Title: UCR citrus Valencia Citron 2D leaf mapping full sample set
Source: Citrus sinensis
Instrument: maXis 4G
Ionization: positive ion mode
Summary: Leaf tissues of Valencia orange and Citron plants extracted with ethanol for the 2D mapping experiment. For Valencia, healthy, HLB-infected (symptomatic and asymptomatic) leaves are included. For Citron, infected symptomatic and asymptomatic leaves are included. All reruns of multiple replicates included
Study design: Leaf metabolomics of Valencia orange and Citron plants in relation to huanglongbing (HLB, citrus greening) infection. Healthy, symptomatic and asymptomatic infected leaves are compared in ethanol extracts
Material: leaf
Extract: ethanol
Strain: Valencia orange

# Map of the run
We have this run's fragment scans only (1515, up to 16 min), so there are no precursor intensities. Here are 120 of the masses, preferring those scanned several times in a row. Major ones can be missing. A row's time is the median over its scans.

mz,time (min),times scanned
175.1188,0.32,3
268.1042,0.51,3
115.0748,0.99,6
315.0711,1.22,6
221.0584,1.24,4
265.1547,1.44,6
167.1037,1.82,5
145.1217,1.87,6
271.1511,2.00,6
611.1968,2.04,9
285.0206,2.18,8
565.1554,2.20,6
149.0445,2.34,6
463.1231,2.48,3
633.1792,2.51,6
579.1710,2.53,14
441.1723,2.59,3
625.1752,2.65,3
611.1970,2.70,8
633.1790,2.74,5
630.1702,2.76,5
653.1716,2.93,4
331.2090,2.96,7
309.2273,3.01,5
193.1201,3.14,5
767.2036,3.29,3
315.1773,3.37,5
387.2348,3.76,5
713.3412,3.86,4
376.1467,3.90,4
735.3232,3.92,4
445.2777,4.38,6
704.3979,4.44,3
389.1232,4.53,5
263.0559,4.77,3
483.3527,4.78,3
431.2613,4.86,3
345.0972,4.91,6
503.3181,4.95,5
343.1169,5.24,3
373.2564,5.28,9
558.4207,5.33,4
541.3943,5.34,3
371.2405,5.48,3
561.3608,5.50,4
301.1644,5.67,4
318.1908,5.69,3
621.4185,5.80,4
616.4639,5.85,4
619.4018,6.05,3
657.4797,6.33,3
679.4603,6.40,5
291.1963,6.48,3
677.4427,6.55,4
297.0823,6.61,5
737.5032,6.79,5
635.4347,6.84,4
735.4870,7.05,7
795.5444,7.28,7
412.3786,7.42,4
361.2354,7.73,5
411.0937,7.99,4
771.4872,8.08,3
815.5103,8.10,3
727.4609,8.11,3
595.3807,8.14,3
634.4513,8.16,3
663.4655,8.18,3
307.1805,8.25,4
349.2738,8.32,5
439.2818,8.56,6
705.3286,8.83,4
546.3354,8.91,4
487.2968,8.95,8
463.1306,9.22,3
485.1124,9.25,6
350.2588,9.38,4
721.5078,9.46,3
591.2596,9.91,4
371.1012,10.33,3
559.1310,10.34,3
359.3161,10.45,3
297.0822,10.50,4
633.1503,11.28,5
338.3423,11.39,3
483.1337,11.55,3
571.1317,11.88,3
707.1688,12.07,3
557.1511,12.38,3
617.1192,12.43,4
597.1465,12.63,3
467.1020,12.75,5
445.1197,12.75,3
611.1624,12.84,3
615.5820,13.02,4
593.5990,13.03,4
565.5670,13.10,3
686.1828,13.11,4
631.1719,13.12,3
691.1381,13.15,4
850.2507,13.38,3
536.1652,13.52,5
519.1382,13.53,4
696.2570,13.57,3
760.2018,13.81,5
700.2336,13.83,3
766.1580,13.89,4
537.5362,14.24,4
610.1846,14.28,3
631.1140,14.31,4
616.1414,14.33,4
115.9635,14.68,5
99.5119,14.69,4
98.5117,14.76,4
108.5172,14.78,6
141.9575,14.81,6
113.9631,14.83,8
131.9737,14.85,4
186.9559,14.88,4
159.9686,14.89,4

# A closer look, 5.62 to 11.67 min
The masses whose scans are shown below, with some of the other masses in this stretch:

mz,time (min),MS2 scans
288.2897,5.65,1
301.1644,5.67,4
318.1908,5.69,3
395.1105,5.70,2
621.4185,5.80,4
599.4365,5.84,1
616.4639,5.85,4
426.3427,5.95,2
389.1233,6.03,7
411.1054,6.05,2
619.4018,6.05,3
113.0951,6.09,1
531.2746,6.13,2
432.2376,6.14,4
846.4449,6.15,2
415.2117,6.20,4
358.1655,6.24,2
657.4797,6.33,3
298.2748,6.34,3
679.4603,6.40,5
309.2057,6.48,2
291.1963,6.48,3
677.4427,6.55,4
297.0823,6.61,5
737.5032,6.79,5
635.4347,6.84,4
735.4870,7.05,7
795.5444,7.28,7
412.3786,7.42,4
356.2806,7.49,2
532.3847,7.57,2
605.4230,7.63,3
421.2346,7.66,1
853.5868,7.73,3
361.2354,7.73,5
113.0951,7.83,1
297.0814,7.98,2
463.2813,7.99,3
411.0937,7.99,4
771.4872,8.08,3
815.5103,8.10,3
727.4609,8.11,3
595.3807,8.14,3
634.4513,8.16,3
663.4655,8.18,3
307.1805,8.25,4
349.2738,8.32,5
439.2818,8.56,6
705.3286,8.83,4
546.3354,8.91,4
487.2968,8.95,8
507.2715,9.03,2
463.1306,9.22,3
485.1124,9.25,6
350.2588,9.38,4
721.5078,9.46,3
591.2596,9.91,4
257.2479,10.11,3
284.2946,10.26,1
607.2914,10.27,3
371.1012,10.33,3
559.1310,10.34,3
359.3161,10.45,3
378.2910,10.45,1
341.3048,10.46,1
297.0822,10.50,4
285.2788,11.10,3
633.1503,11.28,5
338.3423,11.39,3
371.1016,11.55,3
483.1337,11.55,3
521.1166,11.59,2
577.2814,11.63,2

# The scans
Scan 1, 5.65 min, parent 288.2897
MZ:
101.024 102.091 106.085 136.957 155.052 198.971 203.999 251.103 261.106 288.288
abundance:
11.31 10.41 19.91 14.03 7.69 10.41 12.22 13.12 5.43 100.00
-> The ion is C17H38NO2+.

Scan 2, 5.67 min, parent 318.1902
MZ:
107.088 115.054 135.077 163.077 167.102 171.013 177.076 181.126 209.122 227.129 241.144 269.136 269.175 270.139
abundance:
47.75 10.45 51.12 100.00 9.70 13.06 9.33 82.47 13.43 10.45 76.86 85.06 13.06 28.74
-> The ion is C15H28NO6+. This scan alone may not settle the call.

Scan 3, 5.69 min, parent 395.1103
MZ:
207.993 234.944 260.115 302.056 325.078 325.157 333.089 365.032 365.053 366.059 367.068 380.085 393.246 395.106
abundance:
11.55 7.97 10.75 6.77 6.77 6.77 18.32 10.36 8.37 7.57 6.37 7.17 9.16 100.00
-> Tentative composition C20H20NaO7+. This scan alone may not settle the call.

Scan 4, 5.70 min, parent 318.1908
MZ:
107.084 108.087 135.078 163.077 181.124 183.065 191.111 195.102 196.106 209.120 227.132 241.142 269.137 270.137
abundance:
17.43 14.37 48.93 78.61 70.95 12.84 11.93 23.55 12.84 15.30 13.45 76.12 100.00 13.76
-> The ion is C15H28NO6+. This scan alone may not settle the call.

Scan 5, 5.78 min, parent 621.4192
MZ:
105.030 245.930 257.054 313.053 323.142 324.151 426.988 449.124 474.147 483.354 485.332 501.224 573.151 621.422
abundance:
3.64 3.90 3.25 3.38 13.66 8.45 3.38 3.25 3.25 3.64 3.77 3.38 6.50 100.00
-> The ion is C30H62NaO11+. Another ion of the same compound would help confirm this.

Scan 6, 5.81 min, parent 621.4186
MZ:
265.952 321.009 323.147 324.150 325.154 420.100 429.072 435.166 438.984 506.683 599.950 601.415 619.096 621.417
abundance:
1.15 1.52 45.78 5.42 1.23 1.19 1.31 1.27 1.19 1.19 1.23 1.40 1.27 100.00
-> The ion is C30H62NaO11+. Another ion of the same compound would help confirm this.

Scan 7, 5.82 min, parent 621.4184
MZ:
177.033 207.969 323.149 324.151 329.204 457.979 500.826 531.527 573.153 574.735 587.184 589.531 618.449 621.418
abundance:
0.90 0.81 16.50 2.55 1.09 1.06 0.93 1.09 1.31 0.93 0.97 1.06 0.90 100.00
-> The ion is C30H62NaO11+. Another ion of the same compound would help confirm this.

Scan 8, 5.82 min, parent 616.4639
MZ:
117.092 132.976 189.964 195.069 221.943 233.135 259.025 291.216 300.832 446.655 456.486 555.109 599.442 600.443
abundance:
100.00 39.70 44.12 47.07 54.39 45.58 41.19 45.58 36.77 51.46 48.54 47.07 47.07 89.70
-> Tentative composition C30H66NO11+. This scan alone may not settle the call. Much of the strong signal is not assigned to this ion.

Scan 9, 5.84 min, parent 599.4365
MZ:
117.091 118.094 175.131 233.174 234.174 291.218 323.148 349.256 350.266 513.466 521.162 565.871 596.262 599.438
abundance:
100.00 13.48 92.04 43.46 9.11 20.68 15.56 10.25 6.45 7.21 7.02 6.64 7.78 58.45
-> Tentatively PPG (10), CC(O)COC(C)COC(C)COC(C)COC(C)COC(C)COC(C)COC(C)COC(C)COC(C)CO (C30H62O11, [M+H]+). Class: Organooxygen compounds. This scan alone may not settle the call.
Chance of each structure for C30H62O11 [M+H]+: PPG (10), CC(O)COC(C)COC(C)COC(C)COC(C)COC(C)COC(C)COC(C)COC(C)COC(C)CO, p=0.56; CC(O)COC(C)COC(C)COC(C)COC(C)COCC(C)OCC(C)OCC(C)OCC(C)OCC(C)O, p=0.16; other, p=0.28
Peak assignments: 117.091 C6H13O2+; 233.174 C12H25O4+; 349.256 C18H37O6+; 599.438 precursor

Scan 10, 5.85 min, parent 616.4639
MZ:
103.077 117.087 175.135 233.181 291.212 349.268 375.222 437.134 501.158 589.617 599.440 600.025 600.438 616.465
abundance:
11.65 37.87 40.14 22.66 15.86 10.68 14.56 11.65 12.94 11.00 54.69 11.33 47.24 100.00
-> Comes out with scan 9, and the two masses fit one molecule, C30H62O11, as [M+H]+ there and [M+NH4]+ here. The ion is then C30H66NO11+.

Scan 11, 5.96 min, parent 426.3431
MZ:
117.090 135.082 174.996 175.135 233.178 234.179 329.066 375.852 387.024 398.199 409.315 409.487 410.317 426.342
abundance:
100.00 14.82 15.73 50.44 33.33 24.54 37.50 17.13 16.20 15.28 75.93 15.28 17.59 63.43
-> Tentative composition C21H48NO7+. Another ion of the same compound would help confirm this.

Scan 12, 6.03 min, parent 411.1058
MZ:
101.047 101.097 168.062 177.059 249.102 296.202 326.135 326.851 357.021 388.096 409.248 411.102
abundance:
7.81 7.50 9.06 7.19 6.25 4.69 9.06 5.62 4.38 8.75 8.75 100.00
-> Tentative composition C20H20NaO8+. This scan alone may not settle the call.

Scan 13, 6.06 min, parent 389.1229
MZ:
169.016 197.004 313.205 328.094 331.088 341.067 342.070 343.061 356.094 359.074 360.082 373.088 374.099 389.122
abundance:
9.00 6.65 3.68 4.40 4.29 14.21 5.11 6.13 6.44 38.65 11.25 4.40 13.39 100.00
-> Tentatively 5-Demethylnobiletin, COc1ccc(-c2cc(=O)c3c(O)c(OC)c(OC)c(OC)c3o2)cc1OC or a related isomer (C20H20O8, [M+H]+). Class: Flavonoids.
Chance of each structure for C20H20O8 [M+H]+: 5-Demethylnobiletin, COc1ccc(-c2cc(=O)c3c(O)c(OC)c(OC)c(OC)c3o2)cc1OC, p=0.22; UNII-8YB4C23QVN, COc1ccc(-c2cc(=O)c3c(OC)c(OC)c(O)c(OC)c3o2)cc1OC, p=0.09; other, p=0.69
Peak assignments: 341.067 C18H13O7+; 359.074 C18H15O8+ loss of C2H6; 373.088 C19H17O8+ loss of CH4; 389.122 precursor

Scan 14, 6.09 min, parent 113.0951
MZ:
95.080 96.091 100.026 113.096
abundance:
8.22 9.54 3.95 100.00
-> The ion is C7H13O+. This scan alone may not settle the call.

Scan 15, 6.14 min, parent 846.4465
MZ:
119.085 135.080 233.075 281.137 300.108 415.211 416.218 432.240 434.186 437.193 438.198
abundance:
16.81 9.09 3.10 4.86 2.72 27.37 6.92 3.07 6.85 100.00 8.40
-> Tentatively Dimethyldibenzylidene sorbitol, Cc1ccc(C2OC3COC(c4ccc(C)c(C)c4)OC3C(C(O)CO)O2)cc1C or a related isomer (C24H30O6, [2M+NH4]+). Another ion of the same compound would help confirm this.
Peak assignments: 119.085 C9H11+; 135.080 C9H11O+; 281.137 C15H21O5+; 415.211 C24H31O6+; 437.193 C26H29O6+

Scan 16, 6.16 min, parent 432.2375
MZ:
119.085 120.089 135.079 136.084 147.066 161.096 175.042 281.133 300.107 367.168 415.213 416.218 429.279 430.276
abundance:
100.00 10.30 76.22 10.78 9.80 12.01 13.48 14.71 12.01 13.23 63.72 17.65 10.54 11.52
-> Tentative composition C24H34NO6+. This scan alone may not settle the call.
Peak assignments: 119.085 C9H11+; 135.079 C9H11O+; 161.096 C11H13O+; 415.213 C24H31O6+ loss of NH3

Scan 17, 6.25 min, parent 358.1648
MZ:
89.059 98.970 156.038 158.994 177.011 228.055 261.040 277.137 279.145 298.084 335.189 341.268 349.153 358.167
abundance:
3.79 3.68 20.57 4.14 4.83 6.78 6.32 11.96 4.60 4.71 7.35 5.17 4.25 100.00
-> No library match. No formula scored well.

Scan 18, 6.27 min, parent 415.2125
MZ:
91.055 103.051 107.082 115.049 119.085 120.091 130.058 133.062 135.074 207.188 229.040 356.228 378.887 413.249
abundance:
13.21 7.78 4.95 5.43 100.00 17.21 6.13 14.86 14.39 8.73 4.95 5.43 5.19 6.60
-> Tentative composition C24H31O6+.
Peak assignments: 91.055 C7H7+; 119.085 C9H11+

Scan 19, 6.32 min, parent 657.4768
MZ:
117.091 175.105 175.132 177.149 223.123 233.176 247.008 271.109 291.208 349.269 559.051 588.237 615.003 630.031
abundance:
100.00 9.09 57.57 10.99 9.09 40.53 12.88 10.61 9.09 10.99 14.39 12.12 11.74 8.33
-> Tentatively PPG (11), CC(O)COC(C)COC(C)COC(C)COC(C)COC(C)COC(C)COC(C)COC(C)COC(C)COC(C)CO or a related isomer (C33H68O12, [M+H]+).
Chance of each structure for C33H68O12 [M+H]+: PPG (11), CC(O)COC(C)COC(C)COC(C)COC(C)COC(C)COC(C)COC(C)COC(C)COC(C)COC(C)CO, p=0.43; other, p=0.57
Peak assignments: 117.091 C6H13O2+; 175.132 C9H19O3+; 177.149 C9H21O3+; 291.208 C22H27+

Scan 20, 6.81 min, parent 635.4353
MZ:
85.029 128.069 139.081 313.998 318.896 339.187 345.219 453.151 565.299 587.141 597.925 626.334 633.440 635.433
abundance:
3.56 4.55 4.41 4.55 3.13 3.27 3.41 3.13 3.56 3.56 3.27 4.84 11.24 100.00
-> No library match. No formula scored well.

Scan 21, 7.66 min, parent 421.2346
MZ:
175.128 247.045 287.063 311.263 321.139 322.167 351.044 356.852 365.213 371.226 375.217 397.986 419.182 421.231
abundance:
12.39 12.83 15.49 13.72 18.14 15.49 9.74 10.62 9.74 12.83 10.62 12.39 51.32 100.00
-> The ion is C18H39NaO7P+. This scan alone may not settle the call. Much of the strong signal is not assigned to this ion.

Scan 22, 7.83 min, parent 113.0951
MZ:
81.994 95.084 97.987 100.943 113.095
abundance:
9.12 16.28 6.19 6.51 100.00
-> The ion is C7H13O+. This scan alone may not settle the call.

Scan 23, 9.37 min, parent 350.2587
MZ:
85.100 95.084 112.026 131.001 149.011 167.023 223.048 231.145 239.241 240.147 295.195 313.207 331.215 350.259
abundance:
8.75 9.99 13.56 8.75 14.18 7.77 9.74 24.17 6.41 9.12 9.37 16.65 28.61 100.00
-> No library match. No formula scored well.

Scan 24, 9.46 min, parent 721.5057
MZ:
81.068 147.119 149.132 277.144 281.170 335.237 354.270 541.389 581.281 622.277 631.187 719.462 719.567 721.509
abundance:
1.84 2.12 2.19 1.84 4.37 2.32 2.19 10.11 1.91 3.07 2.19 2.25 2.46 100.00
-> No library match. No formula scored well.

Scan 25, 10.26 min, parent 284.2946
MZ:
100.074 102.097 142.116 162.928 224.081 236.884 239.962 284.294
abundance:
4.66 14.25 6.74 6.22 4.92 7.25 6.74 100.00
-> Likely formula C18H37NO ([M+H]+, ion C18H38NO+).

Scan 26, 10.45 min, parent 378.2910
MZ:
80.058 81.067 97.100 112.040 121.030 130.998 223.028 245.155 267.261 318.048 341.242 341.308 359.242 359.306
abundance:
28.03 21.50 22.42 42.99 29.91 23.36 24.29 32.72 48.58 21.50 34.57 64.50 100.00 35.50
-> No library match. No formula scored well.

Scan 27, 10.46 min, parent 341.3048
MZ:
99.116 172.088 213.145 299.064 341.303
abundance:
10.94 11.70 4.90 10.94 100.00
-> Tentative composition C21H41O3+.

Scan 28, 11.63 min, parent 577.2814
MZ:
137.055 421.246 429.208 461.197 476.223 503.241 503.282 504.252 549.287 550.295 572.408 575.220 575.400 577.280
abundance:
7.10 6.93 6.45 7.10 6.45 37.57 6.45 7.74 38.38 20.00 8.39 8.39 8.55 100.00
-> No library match. No formula scored well. Mass differences fit CO to 549.287, C2H2O3 to 503.282.

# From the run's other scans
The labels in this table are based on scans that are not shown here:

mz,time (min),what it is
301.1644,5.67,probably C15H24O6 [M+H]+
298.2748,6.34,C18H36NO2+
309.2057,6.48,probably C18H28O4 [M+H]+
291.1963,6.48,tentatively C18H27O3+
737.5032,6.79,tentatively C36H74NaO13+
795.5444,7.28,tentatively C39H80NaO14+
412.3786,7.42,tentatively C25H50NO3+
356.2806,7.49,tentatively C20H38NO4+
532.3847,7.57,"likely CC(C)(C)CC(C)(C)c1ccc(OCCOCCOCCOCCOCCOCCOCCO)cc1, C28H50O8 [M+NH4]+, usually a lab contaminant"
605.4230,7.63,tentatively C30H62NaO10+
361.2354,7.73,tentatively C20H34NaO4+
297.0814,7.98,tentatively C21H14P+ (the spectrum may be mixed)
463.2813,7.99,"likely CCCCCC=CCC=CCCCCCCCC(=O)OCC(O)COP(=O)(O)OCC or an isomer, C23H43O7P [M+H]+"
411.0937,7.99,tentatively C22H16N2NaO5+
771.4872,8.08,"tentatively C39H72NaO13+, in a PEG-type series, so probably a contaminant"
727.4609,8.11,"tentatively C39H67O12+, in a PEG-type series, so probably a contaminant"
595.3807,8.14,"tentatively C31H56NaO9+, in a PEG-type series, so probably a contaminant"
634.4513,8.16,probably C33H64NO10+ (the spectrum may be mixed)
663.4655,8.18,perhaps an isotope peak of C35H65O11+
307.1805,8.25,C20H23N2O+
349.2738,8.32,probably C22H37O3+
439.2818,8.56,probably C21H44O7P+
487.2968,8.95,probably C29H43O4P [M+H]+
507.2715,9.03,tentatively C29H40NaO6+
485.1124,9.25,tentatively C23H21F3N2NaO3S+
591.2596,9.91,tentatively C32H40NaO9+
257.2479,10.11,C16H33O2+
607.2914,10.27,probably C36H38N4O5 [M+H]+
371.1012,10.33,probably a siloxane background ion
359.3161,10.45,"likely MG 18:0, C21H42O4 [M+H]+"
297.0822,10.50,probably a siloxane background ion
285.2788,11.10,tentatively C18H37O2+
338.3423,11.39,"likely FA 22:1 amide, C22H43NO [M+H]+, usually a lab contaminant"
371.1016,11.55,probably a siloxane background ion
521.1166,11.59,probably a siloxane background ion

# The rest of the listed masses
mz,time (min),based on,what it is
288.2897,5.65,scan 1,probably C17H38NO2+
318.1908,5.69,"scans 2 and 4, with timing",probably [M+NH4]+ of the molecule that gives 301.1644 (C15H24O6)
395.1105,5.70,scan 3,tentatively C20H20NaO7+
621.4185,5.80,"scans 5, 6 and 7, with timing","probably [M+Na]+ of the molecule that gives 599.4365 (tentatively PPG (10)), usually a lab contaminant"
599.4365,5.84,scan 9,"tentatively PPG (10), C30H62O11 [M+H]+, usually a lab contaminant"
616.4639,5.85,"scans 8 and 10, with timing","probably [M+NH4]+ of the molecule that gives 599.4365 (tentatively PPG (10)), usually a lab contaminant"
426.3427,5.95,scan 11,tentatively C21H48NO7+
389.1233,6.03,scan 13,"tentatively 5-Demethylnobiletin or an isomer, C20H20O8 [M+H]+"
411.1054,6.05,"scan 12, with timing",probably [M+Na]+ of the molecule that gives 389.1233 (tentatively 5-Demethylnobiletin or an isomer)
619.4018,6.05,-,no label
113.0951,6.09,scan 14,probably C7H13O+
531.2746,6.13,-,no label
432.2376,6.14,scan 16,tentatively C24H34NO6+
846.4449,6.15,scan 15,"tentatively Dimethyldibenzylidene sorbitol or an isomer, C24H30O6 [2M+NH4]+"
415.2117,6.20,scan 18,tentatively C24H31O6+
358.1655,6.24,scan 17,no label
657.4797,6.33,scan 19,"tentatively PPG (11) or an isomer, C33H68O12 [M+H]+, usually a lab contaminant"
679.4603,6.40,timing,"probably [M+Na]+ of the molecule that gives 657.4797 (tentatively PPG (11) or an isomer), usually a lab contaminant"
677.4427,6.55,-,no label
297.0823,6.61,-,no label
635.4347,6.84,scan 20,no label
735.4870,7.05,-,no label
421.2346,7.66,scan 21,probably C18H39NaO7P+ (the spectrum may be mixed)
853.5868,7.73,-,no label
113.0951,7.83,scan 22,probably C7H13O+
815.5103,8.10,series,"likely a PEG-type polymer or detergent, one of a series with steps of C2H4O"
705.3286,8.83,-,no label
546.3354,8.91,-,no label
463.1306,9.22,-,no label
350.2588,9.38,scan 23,no label
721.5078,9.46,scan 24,no label
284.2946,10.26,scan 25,probably C18H37NO [M+H]+
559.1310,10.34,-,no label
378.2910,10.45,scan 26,no label
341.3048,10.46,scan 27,tentatively C21H41O3+
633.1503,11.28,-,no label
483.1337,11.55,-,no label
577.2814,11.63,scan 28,no label

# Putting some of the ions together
- At 5.67 min, 2 masses probably come from one molecule, C15H24O6: 301.1644 [M+H]+ and 318.1908 [M+NH4]+.
- At 5.84 min, 3 masses probably come from one molecule, tentatively PPG (10) (C30H62O11), usually a lab contaminant: 599.4365 [M+H]+, 621.4185 [M+Na]+ and 616.4639 [M+NH4]+.
- At 6.03 min, 2 masses probably come from one molecule, tentatively 5-Demethylnobiletin or an isomer (C20H20O8): 389.1233 [M+H]+ and 411.1054 [M+Na]+.
- At 6.33 min, 2 masses probably come from one molecule, tentatively PPG (11) or an isomer (C33H68O12), usually a lab contaminant: 657.4797 [M+H]+ and 679.4603 [M+Na]+.